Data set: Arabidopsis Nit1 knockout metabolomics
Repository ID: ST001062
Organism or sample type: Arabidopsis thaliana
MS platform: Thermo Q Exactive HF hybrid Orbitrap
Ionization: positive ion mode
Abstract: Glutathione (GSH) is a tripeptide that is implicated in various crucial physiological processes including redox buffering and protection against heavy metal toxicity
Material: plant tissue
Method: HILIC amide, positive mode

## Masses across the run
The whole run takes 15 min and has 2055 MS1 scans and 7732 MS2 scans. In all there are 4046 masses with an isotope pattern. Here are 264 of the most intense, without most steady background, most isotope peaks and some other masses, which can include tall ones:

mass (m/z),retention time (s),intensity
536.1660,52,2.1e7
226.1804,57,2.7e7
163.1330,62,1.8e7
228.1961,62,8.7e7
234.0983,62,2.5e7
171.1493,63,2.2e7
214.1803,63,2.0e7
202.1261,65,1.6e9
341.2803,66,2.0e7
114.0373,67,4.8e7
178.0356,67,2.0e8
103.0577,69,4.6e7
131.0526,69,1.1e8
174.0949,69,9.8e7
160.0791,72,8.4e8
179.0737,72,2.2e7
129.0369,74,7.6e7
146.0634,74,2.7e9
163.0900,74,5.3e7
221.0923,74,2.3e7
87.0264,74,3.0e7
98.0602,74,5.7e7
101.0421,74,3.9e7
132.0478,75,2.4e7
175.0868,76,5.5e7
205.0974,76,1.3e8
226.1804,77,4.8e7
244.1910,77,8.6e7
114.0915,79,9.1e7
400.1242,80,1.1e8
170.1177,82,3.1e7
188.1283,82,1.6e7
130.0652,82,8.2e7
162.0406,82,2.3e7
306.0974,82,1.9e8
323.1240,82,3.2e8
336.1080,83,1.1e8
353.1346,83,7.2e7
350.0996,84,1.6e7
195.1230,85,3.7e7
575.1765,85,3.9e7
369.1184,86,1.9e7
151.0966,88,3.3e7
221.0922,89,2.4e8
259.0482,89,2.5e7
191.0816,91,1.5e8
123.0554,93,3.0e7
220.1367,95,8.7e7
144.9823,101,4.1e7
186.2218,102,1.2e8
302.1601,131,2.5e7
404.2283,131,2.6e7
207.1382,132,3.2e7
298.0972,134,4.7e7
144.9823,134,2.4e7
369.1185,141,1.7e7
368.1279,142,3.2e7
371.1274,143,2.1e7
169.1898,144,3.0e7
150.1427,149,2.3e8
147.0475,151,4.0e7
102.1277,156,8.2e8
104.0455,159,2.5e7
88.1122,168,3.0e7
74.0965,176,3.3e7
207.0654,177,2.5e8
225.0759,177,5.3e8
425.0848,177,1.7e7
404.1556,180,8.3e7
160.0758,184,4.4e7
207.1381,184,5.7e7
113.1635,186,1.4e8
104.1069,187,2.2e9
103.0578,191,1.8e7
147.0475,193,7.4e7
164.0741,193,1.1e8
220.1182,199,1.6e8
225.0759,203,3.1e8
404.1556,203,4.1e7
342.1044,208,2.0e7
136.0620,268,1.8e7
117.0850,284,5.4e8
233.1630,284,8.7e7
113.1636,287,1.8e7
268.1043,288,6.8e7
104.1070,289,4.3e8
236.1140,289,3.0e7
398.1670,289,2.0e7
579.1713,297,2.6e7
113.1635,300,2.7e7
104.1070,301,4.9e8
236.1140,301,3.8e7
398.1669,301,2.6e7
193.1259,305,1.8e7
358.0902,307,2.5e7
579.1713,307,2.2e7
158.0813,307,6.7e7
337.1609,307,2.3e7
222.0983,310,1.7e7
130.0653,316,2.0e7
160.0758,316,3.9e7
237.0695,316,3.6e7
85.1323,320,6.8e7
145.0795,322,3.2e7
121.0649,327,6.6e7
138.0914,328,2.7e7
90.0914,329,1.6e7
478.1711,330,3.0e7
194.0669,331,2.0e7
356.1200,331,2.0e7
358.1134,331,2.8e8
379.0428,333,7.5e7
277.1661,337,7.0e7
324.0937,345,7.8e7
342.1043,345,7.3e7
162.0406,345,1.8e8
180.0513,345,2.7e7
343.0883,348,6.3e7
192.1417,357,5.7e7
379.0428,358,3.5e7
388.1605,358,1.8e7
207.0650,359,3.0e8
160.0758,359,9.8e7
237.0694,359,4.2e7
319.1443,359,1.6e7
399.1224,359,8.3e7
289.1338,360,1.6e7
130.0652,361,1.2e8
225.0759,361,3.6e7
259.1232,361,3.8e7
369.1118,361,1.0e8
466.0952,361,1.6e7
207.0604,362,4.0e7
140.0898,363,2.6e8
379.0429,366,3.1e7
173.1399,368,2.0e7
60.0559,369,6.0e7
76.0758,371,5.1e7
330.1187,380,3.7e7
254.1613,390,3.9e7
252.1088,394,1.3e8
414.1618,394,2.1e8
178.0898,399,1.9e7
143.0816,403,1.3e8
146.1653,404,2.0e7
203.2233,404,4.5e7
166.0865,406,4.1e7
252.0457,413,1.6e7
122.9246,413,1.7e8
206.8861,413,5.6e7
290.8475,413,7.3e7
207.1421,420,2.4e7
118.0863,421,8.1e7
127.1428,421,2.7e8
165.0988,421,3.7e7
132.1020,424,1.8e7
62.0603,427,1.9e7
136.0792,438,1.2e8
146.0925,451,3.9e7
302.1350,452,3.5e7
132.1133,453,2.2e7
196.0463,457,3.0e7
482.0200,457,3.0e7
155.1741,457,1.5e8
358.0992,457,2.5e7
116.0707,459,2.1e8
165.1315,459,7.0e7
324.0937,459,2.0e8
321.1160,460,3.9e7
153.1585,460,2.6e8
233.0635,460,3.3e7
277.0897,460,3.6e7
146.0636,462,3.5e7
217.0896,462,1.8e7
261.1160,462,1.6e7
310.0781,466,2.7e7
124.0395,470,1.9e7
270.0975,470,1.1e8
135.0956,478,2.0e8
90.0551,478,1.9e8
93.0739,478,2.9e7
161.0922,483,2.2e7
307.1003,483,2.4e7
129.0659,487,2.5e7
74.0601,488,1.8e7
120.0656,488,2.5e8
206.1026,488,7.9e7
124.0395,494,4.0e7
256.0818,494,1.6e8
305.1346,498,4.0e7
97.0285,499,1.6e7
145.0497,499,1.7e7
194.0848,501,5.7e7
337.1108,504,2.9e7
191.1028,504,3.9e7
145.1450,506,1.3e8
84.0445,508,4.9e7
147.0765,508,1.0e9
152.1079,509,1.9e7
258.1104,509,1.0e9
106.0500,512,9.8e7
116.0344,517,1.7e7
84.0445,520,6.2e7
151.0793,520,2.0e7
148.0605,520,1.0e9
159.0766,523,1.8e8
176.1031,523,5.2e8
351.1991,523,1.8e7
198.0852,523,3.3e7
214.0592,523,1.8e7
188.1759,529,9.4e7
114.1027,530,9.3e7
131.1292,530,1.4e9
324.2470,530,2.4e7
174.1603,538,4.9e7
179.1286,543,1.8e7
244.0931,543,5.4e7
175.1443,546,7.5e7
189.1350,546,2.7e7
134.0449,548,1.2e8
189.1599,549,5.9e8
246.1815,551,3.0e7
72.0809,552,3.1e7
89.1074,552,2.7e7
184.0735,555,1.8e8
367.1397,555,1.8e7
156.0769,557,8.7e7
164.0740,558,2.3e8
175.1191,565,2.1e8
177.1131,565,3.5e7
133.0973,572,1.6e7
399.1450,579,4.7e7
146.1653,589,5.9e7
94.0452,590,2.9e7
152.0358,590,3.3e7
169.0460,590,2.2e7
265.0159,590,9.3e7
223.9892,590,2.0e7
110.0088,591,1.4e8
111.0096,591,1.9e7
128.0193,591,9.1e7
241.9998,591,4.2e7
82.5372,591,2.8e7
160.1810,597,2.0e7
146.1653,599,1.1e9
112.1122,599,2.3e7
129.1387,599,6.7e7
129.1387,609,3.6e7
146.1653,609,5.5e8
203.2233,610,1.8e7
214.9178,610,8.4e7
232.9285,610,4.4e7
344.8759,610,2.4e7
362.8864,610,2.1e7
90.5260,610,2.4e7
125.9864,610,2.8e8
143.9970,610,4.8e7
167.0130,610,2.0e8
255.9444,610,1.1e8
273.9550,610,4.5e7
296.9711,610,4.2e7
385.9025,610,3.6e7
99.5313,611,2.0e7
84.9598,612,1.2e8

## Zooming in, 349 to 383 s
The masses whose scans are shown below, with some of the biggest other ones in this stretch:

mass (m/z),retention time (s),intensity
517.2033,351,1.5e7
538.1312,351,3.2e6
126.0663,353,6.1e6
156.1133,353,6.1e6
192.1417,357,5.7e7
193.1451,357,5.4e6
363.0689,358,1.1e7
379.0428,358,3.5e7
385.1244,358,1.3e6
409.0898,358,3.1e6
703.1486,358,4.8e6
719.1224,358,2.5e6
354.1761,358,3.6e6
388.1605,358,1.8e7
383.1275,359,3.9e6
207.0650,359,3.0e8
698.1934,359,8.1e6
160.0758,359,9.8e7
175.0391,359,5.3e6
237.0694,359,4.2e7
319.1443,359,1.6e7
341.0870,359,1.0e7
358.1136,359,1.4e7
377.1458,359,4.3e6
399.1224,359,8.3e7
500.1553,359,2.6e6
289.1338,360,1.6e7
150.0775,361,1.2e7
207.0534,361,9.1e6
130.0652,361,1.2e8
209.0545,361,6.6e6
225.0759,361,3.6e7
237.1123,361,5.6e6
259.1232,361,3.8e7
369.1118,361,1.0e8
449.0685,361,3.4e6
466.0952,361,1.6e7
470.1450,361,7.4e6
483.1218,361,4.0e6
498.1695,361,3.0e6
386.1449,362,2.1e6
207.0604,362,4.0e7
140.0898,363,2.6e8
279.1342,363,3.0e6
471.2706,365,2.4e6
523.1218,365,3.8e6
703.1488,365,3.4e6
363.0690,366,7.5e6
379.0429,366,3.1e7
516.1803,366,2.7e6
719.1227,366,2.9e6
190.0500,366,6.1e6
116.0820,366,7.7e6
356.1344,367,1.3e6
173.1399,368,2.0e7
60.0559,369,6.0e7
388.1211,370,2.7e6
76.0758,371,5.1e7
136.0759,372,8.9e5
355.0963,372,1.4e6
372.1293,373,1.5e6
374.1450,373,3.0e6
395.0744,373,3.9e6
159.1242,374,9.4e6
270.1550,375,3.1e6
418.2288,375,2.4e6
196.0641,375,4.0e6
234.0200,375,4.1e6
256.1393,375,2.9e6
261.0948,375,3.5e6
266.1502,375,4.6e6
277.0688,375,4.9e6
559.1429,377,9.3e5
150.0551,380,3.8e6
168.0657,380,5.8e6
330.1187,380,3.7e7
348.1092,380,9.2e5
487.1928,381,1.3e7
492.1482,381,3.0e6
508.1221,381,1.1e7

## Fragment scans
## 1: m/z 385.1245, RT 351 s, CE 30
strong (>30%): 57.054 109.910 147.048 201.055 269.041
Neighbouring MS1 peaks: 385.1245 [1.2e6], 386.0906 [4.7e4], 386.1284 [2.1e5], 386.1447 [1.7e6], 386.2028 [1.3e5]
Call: Composition C17H23N2O6S+; not identified further. What was isolated is the M+2 isotope of that ion.

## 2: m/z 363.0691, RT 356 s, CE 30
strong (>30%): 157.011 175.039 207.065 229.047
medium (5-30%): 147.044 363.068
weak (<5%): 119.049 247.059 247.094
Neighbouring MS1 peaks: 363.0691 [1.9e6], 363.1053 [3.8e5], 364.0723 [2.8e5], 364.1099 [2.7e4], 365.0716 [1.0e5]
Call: Likely Sinapoyl malate, COc1cc(C=CC(=O)OC(CC(=O)O)C(=O)O)cc(OC)c1O (C15H16O9, [M+Na]+). (p = 0.83). Likely class: Cinnamic acids and derivatives.
Peaks:
- 119.049 C8H7O+
- 147.044 C9H7O2+ coumaroyl acylium
- 157.011 C4H6NaO5+
- 175.039 C10H7O3+
- 207.065 C11H11O4+ (piece *C(=O)C=Cc1cc(OC)c(O)c(OC)c1)
- 229.047 C11H10NaO4+
- 363.068 C15H16NaO9+ (precursor)
Ranked candidates for C15H16O9 [M+Na]+:
- Sinapoyl malate, COc1cc(C=CC(=O)OC(CC(=O)O)C(=O)O)cc(OC)c1O, p=0.83
- none of these, p=0.17

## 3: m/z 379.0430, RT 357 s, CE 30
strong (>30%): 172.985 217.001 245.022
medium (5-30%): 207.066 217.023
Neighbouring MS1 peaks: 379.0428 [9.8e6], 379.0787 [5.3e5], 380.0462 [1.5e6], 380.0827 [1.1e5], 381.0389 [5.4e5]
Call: Elutes with scan 2, and the two masses fit one molecule, C15H16O9, as [M+Na]+ there and [M+K]+ here. Going by this scan only: Candidate ion formulas, none certain: C10H18N2NaO8P2+, score 0.60. Top candidate: [M+Na]+ of C10H18N2O8P2.

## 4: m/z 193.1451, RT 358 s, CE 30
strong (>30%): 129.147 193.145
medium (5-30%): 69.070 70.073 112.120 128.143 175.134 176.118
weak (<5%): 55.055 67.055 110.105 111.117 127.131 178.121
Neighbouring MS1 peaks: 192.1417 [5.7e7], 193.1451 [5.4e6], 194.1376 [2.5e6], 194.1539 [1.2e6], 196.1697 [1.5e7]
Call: Precursor loses NH3 to 176.118, H2O to 175.134. By mass alone: 128.143 C8H18N+.

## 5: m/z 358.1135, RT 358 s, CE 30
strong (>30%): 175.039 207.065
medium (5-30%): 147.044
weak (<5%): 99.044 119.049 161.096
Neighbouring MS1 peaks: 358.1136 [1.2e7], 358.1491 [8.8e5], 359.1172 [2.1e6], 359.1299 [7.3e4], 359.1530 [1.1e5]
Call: Tentatively Sinapoyl malate, COc1cc(C=CC(=O)OC(CC(=O)O)C(=O)O)cc(OC)c1O (C15H16O9, [M+NH4]+). (p = 0.55). Likely class: Cinnamic acids and derivatives.
Peaks:
- 119.049 C8H7O+
- 147.044 C9H7O2+
- 175.039 C10H7O3+
- 207.065 C11H11O4+
Ranked candidates for C15H16O9 [M+NH4]+:
- Sinapoyl malate, COc1cc(C=CC(=O)OC(CC(=O)O)C(=O)O)cc(OC)c1O, p=0.55
- none of these, p=0.45

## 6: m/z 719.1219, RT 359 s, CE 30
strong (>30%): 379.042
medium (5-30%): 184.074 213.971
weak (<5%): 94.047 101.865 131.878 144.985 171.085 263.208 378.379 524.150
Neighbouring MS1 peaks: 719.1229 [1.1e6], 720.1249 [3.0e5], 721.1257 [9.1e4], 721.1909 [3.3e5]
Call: Comes out with scan 2, and together they fit one molecule, C15H16O9, as [M+Na]+ there and [2M+K]+ here. That would make the ion C30H32KO18+.
Peaks:
- 379.042 C15H16KO9+

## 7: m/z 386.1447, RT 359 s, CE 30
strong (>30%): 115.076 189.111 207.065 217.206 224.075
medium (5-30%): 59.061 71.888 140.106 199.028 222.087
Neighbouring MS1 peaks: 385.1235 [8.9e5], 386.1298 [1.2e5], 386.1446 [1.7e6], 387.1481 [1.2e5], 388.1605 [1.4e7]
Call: Composition C17H24NO9+; not identified further. A better scan would help confirm this.

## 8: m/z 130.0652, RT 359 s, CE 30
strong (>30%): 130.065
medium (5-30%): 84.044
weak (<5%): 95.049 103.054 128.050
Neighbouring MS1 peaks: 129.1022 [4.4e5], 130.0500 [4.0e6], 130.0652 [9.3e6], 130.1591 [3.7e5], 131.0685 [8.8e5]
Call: Ion formula probably C9H8N+.

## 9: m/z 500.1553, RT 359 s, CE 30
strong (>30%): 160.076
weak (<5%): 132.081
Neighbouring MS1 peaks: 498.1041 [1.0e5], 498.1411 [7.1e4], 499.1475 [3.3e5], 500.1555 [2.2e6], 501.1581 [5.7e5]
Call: Level 4: C25H26NO10+.
Peaks:
- 160.076 C10H10NO+

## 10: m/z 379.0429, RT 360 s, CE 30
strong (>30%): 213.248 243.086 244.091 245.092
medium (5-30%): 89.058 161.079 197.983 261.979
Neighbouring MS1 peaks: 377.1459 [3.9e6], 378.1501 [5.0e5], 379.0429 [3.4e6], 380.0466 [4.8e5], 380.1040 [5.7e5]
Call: Elutes with scan 2, and together they fit one molecule, C15H16O9, as [M+Na]+ there and [M+K]+ here. That would make the ion C15H16KO9+.

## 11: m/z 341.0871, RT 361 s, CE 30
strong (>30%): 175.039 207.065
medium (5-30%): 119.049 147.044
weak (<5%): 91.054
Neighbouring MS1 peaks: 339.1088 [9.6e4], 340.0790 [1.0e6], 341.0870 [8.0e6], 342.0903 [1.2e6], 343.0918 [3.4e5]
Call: Comes out with scan 5, and the two masses fit one molecule, C15H16O9, as [M+NH4]+ there and [M+H]+ here. Formula C15H16O9, ion [M+H]+. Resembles Sinapoyl malate (c1(OC)cc(C=CC(=O)OC(CC(=O)O)C(=O)O)cc(OC)c1O) but not peak for peak; possibly an isomer. Compound class: Phenylpropanoids and polyketides > Cinnamic acids and derivatives.
Peaks:
- 91.054 C7H7+
- 119.049 C8H7O+
- 147.044 C9H7O2+
- 175.039 C10H7O3+
- 207.065 C11H11O4+

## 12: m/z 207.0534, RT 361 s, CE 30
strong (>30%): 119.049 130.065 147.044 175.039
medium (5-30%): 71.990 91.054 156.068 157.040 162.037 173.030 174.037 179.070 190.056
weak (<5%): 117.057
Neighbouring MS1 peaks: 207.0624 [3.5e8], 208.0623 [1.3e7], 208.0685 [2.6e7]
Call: By mass alone: 130.065 C9H8N+, 91.054 C7H7+. Possible markers: 130.065 (indole methylene), 91.054 (benzyl or tropylium). The spectrum may be mixed.

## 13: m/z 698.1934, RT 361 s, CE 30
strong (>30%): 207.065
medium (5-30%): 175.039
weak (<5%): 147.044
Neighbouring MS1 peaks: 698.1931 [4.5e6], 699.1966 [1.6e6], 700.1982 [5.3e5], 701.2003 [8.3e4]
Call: Appears at about the same time as scan 2, and the two masses fit one molecule, C15H16O9, as [M+Na]+ there and [2M+NH4]+ here. So this ion is probably C30H36NO18+.
Peaks:
- 175.039 C10H7O3+
- 207.065 C11H11O4+

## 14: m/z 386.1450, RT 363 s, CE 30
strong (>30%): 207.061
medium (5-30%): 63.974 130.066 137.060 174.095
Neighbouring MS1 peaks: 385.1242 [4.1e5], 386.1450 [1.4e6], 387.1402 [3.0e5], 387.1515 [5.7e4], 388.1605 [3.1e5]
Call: Composition C17H24NO9+; not identified further. This ion alone may not settle the call. Much of the strong signal is not assigned to this ion.

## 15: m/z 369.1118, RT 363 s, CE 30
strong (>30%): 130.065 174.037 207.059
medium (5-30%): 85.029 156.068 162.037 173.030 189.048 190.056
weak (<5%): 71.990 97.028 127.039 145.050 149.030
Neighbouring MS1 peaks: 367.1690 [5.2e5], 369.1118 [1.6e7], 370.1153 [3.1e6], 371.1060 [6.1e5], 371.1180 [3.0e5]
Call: Likely 3-Indolylmethyldesulfoglucosinolate, OCC1OC(SC(Cc2c[nH]c3ccccc23)=NO)C(O)C(O)C1O (C16H20N2O6S, [M+H]+). (p = 0.78).
Peaks:
- 71.990 C2H2NS+
- 85.029 C4H5O2+
- 130.065 C9H8N+ indolylmethyl (quinolinium)
- 162.037 C9H8NS+
- 174.037 C10H8NS+
- 189.048 C10H9N2S+
- 190.056 C10H10N2S+•
- 207.059 C10H11N2OS+ (piece *SC(Cc1c[nH]c2ccccc12)=NO)
Ranked candidates for C16H20N2O6S [M+H]+:
- 3-Indolylmethyldesulfoglucosinolate, OCC1OC(SC(Cc2c[nH]c3ccccc23)=NO)C(O)C(O)C1O, p=0.78
- none of these, p=0.22

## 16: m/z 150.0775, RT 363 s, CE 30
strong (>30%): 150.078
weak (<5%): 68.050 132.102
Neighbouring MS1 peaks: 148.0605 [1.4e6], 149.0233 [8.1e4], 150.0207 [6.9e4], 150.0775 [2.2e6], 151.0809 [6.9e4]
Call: C6H8N5+; most likely C6H7N5 as [M+H]+. No structure assigned. (p = 0.85).
Peaks:
- 68.050 C4H6N+ loss of C2H2N4
- 150.078 C6H8N5+ (precursor)

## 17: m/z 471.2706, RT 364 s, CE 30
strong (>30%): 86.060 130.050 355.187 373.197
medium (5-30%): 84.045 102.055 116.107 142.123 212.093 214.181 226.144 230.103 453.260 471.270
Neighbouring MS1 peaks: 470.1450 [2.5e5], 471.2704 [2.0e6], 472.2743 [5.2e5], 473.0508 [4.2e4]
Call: C23H39N2O8+; most likely C23H38N2O8 as [M+H]+. No structure assigned. (p = 0.80). Likely class: Carboxylic acids and derivatives.
Peaks:
- 84.045 C4H6NO+
- 86.060 C4H8NO+
- 102.055 C4H8NO2+
- 116.107 C6H14NO+
- 130.050 C5H8NO3+
- 142.123 C8H16NO+
- 212.093 C10H14NO4+
- 214.181 C12H24NO2+
- 226.144 C12H20NO3+
- 230.103 C10H16NO5+
- 355.187 C17H27N2O6+
- 373.197 C17H29N2O7+ loss of C6H10O
- 453.260 C23H37N2O7+ loss of H2O
- 471.270 C23H39N2O8+ (precursor)

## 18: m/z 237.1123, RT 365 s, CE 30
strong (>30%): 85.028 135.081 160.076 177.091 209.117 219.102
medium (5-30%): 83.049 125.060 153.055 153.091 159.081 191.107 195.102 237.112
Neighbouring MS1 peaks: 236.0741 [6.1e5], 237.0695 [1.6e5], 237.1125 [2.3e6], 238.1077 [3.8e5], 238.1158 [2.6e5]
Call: C13H17O4+; most likely C13H16O4 as [M+H]+. No structure assigned. (p = 0.80).
Peaks:
- 83.049 C5H7O+
- 85.028 C4H5O2+
- 125.060 C7H9O2+
- 135.081 C9H11O+
- 153.055 C8H9O3+ loss of C5H8O
- 153.091 C9H13O2+ loss of C4H4O2
- 159.081 C11H11O+ loss of C2H6O3
- 177.091 C11H13O2+ loss of C2H4O2
- 191.107 C12H15O2+ loss of CH2O2
- 195.102 C11H15O3+ loss of C2H2O
- 209.117 C12H17O3+ loss of CO
- 219.102 C13H15O3+ loss of H2O
- 237.112 C13H17O4+ (precursor)
Ranked candidates for C13H16O4 [M+H]+:
- CC1(C)CC(=O)C2=C(C1)OC1OC(=O)CC21C, p=0.05
- CC1(C)CC(=O)C2=C(C1)OC1(C)OC(=O)CC21, p=0.05
- none of these, p=0.90

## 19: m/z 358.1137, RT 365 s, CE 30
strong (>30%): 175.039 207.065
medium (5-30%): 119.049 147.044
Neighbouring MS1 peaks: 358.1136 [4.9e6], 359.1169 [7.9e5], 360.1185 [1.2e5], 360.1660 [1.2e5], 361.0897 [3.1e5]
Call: Tentatively Sinapoyl malate, COc1cc(C=CC(=O)OC(CC(=O)O)C(=O)O)cc(OC)c1O (C15H16O9, [M+NH4]+). (p = 0.55). Likely class: Cinnamic acids and derivatives.
Peaks:
- 119.049 C8H7O+
- 147.044 C9H7O2+
- 175.039 C10H7O3+
- 207.065 C11H11O4+
Ranked candidates for C15H16O9 [M+NH4]+:
- Sinapoyl malate, COc1cc(C=CC(=O)OC(CC(=O)O)C(=O)O)cc(OC)c1O, p=0.55
- none of these, p=0.45

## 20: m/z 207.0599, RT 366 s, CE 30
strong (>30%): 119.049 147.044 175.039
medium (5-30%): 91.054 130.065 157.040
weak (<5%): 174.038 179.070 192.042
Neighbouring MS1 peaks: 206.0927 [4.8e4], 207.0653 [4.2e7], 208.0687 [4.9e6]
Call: By mass alone: 130.065 C9H8N+, 91.054 C7H7+. The spectrum may be mixed.

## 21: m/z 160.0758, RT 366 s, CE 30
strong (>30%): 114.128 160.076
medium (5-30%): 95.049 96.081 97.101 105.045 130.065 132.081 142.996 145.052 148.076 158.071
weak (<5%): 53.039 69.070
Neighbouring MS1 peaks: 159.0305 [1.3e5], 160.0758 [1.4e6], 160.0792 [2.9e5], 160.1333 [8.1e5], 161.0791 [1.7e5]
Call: Ion formula probably C10H10NO+. May be an in-source fragment.

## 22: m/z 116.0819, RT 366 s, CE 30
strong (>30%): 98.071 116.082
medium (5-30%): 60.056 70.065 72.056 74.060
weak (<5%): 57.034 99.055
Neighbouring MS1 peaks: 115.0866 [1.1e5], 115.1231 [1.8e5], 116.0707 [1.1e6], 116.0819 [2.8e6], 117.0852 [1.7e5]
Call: C4H10N3O+; most likely C4H9N3O as [M+H]+. No structure assigned. (p = 0.72).
Peaks:
- 57.034 C3H5O+ loss of CH5N3
- 74.060 C3H8NO+ loss of CH2N2
- 98.071 C4H8N3+ loss of H2O
- 116.082 C4H10N3O+ (precursor)
Ranked candidates for C4H9N3O [M+H]+:
- 2-amino-1,4,5,6-tetrahydropyrimidin-6-ol, NC1=NCCC(O)N1, p=0.34
- 2-(3-oxopropyl)guanidine, NC(N)=NCCC=O, p=0.04
- none of these, p=0.62

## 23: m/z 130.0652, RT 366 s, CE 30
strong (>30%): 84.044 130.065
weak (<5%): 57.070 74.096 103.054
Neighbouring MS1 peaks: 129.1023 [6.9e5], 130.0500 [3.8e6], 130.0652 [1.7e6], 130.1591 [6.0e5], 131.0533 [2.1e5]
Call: Comes out with scan 15, whose fragments include this mass, so it may be a piece broken off in the ion source. Without that clue: Composition C9H8N+; not identified further. A better scan would help confirm this. The spectrum may be mixed.

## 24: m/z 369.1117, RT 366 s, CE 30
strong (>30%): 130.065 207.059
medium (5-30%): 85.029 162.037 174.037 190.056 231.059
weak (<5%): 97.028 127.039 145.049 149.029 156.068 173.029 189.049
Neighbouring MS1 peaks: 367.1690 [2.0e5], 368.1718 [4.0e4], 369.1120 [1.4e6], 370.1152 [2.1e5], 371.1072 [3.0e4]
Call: Likely 3-Indolylmethyldesulfoglucosinolate, OCC1OC(SC(Cc2c[nH]c3ccccc23)=NO)C(O)C(O)C1O (C16H20N2O6S, [M+H]+). (p = 0.78).
Peaks:
- 85.029 C4H5O2+
- 130.065 C9H8N+ indolylmethyl (quinolinium)
- 162.037 C9H8NS+
- 174.037 C10H8NS+
- 207.059 C10H11N2OS+ (piece *SC(Cc1c[nH]c2ccccc12)=NO)
- 231.059 C12H11N2OS+
Ranked candidates for C16H20N2O6S [M+H]+:
- 3-Indolylmethyldesulfoglucosinolate, OCC1OC(SC(Cc2c[nH]c3ccccc23)=NO)C(O)C(O)C1O, p=0.78
- none of these, p=0.22

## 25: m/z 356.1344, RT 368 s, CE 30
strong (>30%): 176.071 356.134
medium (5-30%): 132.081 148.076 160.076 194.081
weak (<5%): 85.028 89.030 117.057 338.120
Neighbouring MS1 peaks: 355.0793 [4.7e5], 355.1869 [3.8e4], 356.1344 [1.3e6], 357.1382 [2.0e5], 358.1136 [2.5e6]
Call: Ion formula probably C16H22NO8+. (p = 0.77).
Peaks:
- 132.081 C9H10N+
- 148.076 C9H10NO+
- 160.076 C10H10NO+
- 176.071 C10H10NO2+
- 194.081 C10H12NO3+
- 356.134 C16H22NO8+ (precursor)

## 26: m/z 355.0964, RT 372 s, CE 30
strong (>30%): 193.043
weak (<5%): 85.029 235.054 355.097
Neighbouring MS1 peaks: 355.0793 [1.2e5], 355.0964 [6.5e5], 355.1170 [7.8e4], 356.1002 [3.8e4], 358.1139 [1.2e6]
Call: C15H19N2O6S+; most likely C15H18N2O6S as [M+H]+. No structure assigned. (p = 0.94).
Peaks:
- 85.029 C4H5O2+
- 193.043 C9H9N2OS+
- 235.054 C11H11N2O2S+
- 355.097 C15H19N2O6S+ (precursor)

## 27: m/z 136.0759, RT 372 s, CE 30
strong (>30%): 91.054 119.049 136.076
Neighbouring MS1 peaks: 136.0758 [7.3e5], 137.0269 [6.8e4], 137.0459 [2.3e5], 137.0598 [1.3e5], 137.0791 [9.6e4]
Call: Composition C8H10NO+; not identified further. (p = 1.00).
Peaks:
- 91.054 C7H7+ loss of CH3NO
- 119.049 C8H7O+ loss of NH3
- 136.076 C8H10NO+ (precursor)

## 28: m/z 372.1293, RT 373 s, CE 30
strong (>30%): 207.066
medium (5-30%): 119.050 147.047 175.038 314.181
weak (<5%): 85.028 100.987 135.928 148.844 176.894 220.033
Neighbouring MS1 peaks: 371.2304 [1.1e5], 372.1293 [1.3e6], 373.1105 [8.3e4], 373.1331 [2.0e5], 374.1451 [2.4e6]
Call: Composition C16H22NO9+; not identified further. (p = 1.00).
Peaks:
- 85.028 C4H5O2+
- 119.050 C8H7O+
- 175.038 C10H7O3+
- 207.066 C11H11O4+

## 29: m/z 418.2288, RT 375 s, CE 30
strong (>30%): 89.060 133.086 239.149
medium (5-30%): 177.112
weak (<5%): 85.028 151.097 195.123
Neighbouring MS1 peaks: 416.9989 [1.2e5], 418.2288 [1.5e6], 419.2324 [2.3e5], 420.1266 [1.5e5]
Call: C16H36NO11+; most likely C16H32O11 as [M+NH4]+. No structure assigned. (p = 1.00). Likely class: Organooxygen compounds.
Peaks:
- 89.060 C4H9O2+
- 133.086 C6H13O3+
- 177.112 C8H17O4+
- 239.149 C10H23O6+
Ranked candidates for C16H32O11 [M+NH4]+:
- OCCOCCOCCOCCOCCOC1OC(CO)C(O)C(O)C1O (in silico), p=0.20
- none of these, p=0.80

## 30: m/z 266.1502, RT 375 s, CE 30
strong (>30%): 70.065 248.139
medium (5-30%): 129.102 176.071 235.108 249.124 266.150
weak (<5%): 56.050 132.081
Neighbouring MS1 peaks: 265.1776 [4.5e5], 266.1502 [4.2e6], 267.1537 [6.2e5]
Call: Composition C13H20N3O3+; not identified further. (p = 0.99).
Peaks:
- 70.065 C4H8N+
- 129.102 C6H13N2O+
- 132.081 C9H10N+
- 176.071 C10H10NO2+ loss of C3H10N2O
- 235.108 C12H15N2O3+ loss of CH5N
- 248.139 C13H18N3O2+ loss of H2O
- 249.124 C13H17N2O3+ loss of NH3
- 266.150 C13H20N3O3+ (precursor)

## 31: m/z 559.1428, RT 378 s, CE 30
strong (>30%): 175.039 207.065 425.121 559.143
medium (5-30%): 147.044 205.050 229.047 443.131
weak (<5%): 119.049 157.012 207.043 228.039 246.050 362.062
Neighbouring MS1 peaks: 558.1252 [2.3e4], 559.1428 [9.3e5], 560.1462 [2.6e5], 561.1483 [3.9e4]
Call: C25H28NaO13+; most likely C25H28O13 as [M+Na]+. No structure assigned. (p = 0.99).
Peaks:
- 147.044 C9H7O2+
- 157.012 C4H6NaO5+
- 175.039 C10H7O3+
- 205.050 C11H9O4+
- 207.065 C11H11O4+
- 229.047 C11H10NaO4+
- 425.121 C21H22NaO8+
- 443.131 C21H24NaO9+
- 559.143 C25H28NaO13+ (precursor)

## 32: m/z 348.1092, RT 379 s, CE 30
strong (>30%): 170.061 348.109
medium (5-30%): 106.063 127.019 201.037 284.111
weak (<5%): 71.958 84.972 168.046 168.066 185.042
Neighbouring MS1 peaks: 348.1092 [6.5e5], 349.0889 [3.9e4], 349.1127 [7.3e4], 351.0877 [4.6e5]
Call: C12H23NNaO7S+; most likely C12H23NO7S as [M+Na]+. No structure assigned. This ion alone may not settle the call. (p = 0.91).
Peaks:
- 84.972 CH2NaOS+
- 106.063 C5H9NNa+
- 127.019 C4H8NaOS+
- 168.046 C6H11NNaOS+
- 201.037 C6H10NaO6+
- 284.111 C11H19NNaO6+ loss of CH4OS
- 348.109 C12H23NNaO7S+ (precursor)

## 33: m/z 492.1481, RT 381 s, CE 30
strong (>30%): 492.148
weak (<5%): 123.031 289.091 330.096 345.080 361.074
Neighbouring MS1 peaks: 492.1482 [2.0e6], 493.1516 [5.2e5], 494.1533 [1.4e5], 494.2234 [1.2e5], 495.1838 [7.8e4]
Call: C21H27NNaO11+; most likely C21H27NO11 as [M+Na]+. No structure assigned. (p = 0.94).
Peaks:
- 123.031 C6H5NO2+•
- 289.091 C10H18NaO8+
- 330.096 C15H17NNaO6+
- 345.080 C12H18NaO10+
- 361.074 C12H18NaO11+
- 492.148 C21H27NNaO11+ (precursor)
Ranked candidates for C21H27NO11 [M+Na]+:
- O=C1OC(C(CO)OC2OC(CO)C(O)C(O)C2O)C(O)C1(O)Cc1c[nH]c2ccccc12, p=0.48
- none of these, p=0.52

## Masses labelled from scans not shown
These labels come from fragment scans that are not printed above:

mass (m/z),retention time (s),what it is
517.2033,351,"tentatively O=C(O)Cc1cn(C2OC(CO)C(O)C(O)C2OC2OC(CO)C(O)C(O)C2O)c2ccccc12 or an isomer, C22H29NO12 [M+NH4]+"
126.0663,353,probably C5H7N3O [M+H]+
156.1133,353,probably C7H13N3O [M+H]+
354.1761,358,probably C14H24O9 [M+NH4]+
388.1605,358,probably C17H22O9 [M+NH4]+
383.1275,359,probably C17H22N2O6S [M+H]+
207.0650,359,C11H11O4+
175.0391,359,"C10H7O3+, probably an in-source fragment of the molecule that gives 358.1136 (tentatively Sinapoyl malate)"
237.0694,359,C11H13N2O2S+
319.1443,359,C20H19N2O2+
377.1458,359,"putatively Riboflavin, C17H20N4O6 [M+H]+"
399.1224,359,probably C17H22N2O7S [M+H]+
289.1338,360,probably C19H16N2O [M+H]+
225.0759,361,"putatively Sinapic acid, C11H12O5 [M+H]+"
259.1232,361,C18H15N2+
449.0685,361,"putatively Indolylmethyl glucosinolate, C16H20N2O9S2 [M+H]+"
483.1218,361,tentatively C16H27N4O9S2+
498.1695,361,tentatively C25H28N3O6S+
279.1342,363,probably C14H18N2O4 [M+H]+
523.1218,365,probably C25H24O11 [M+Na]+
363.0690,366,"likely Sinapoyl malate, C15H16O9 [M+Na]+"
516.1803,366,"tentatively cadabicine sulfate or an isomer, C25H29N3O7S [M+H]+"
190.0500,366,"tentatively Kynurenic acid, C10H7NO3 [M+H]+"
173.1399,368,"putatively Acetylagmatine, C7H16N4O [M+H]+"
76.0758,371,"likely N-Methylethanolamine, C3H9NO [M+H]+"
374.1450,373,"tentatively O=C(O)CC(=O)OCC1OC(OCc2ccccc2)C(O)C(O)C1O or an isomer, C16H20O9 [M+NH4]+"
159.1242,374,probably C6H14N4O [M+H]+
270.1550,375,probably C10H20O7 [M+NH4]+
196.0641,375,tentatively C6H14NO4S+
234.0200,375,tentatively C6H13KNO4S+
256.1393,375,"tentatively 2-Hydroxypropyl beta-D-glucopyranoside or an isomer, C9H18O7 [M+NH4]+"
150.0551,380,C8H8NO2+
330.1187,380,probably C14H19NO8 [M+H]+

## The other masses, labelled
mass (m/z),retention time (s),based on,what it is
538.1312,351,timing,probably [M+K]+ of the molecule that gives 517.2033 (C22H29NO12)
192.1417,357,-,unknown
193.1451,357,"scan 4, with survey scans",probably an isotope peak of 192.1417
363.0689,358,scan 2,"likely Sinapoyl malate, C15H16O9 [M+Na]+"
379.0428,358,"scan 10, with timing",probably [M+K]+ of the molecule that gives 363.0689 (likely Sinapoyl malate)
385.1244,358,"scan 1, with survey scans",probably an isotope peak of 383.1275
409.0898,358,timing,probably [M+K]+ of the molecule that gives 388.1605 (C17H22O9)
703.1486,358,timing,probably [2M+Na]+ of the molecule that gives 363.0689 (likely Sinapoyl malate)
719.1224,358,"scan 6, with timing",probably [2M+K]+ of the molecule that gives 363.0689 (likely Sinapoyl malate)
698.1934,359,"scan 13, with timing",probably [2M+NH4]+ of the molecule that gives 363.0689 (likely Sinapoyl malate)
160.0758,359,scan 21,tentatively C10H10NO+
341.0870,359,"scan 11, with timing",probably [M+H]+ of the molecule that gives 358.1136 (tentatively Sinapoyl malate)
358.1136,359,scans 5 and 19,"tentatively Sinapoyl malate, C15H16O9 [M+NH4]+"
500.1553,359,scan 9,C25H26NO10+
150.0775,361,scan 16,probably C6H7N5 [M+H]+
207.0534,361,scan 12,unknown
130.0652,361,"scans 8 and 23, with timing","C9H8N+, probably an in-source fragment of the molecule that gives 369.1118 (likely 3-Indolylmethyldesulfoglucosinolate)"
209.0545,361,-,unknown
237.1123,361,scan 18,probably C13H16O4 [M+H]+
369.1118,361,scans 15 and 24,"likely 3-Indolylmethyldesulfoglucosinolate, C16H20N2O6S [M+H]+"
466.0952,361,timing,probably [M+NH4]+ of the molecule that gives 449.0685 (putatively Indolylmethyl glucosinolate)
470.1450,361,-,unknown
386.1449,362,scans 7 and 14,probably C17H24NO9+
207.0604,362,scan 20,unknown
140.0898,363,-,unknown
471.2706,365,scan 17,probably C23H38N2O8 [M+H]+
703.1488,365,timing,probably [2M+Na]+ of the molecule that gives 363.0690 (likely Sinapoyl malate)
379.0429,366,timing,probably [M+K]+ of the molecule that gives 363.0690 (likely Sinapoyl malate)
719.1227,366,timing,probably [2M+K]+ of the molecule that gives 363.0690 (likely Sinapoyl malate)
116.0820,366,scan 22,probably C4H9N3O [M+H]+
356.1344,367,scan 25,tentatively C16H22NO8+
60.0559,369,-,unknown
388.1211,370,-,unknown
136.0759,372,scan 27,C8H10NO+
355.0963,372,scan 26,probably C15H18N2O6S [M+H]+
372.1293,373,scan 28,C16H22NO9+
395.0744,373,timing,probably [M+K]+ of the molecule that gives 374.1450 (tentatively O=C(O)CC(=O)OCC1OC(OCc2ccccc2)C(O)C(O)C1O or an isomer)
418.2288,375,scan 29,probably C16H32O11 [M+NH4]+
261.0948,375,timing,probably [M+Na]+ of the molecule that gives 256.1393 (tentatively 2-Hydroxypropyl beta-D-glucopyranoside or an isomer)
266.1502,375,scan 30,C13H20N3O3+
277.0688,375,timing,probably [M+K]+ of the molecule that gives 256.1393 (tentatively 2-Hydroxypropyl beta-D-glucopyranoside or an isomer)
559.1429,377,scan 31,probably C25H28O13 [M+Na]+
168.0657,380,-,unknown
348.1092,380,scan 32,probably C12H23NO7S [M+Na]+
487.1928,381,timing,probably [M+NH4]+ of the molecule that gives 492.1482 (C21H27NO11)
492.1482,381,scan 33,probably C21H27NO11 [M+Na]+
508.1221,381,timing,probably [M+K]+ of the molecule that gives 492.1482 (C21H27NO11)

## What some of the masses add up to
- At 351 s, 2 masses probably come from one molecule, tentatively O=C(O)Cc1cn(C2OC(CO)C(O)C(O)C2OC2OC(CO)C(O)C(O)C2O)c2ccccc12 or an isomer (C22H29NO12): 517.2033 [M+NH4]+ and 538.1312 [M+K]+.
- At 358 s, 5 masses probably come from one molecule, likely Sinapoyl malate (C15H16O9): 363.0689 [M+Na]+, 379.0428 [M+K]+, 703.1486 [2M+Na]+, 698.1934 [2M+NH4]+ and 719.1224 [2M+K]+.
- At 358 s, 2 masses probably come from one molecule, C17H22O9: 388.1605 [M+NH4]+ and 409.0898 [M+K]+.
- At 359 s, 3 masses probably come from one molecule, tentatively Sinapoyl malate (C15H16O9): 358.1136 [M+NH4]+, 341.0870 [M+H]+ and 175.0391 fragment.
- At 361 s, 2 masses probably come from one molecule, likely 3-Indolylmethyldesulfoglucosinolate (C16H20N2O6S): 369.1118 [M+H]+ and 130.0652 fragment.
- At 361 s, 2 masses probably come from one molecule, putatively Indolylmethyl glucosinolate (C16H20N2O9S2): 449.0685 [M+H]+ and 466.0952 [M+NH4]+.
- At 366 s, 4 masses probably come from one molecule, likely Sinapoyl malate (C15H16O9): 363.0690 [M+Na]+, 379.0429 [M+K]+, 703.1488 [2M+Na]+ and 719.1227 [2M+K]+.
- At 373 s, 2 masses probably come from one molecule, tentatively O=C(O)CC(=O)OCC1OC(OCc2ccccc2)C(O)C(O)C1O or an isomer (C16H20O9): 374.1450 [M+NH4]+ and 395.0744 [M+K]+.
- At 375 s, 3 masses probably come from one molecule, tentatively 2-Hydroxypropyl beta-D-glucopyranoside or an isomer (C9H18O7): 256.1393 [M+NH4]+, 261.0948 [M+Na]+ and 277.0688 [M+K]+.
- At 381 s, 3 masses probably come from one molecule, C21H27NO11: 492.1482 [M+Na]+, 487.1928 [M+NH4]+ and 508.1221 [M+K]+.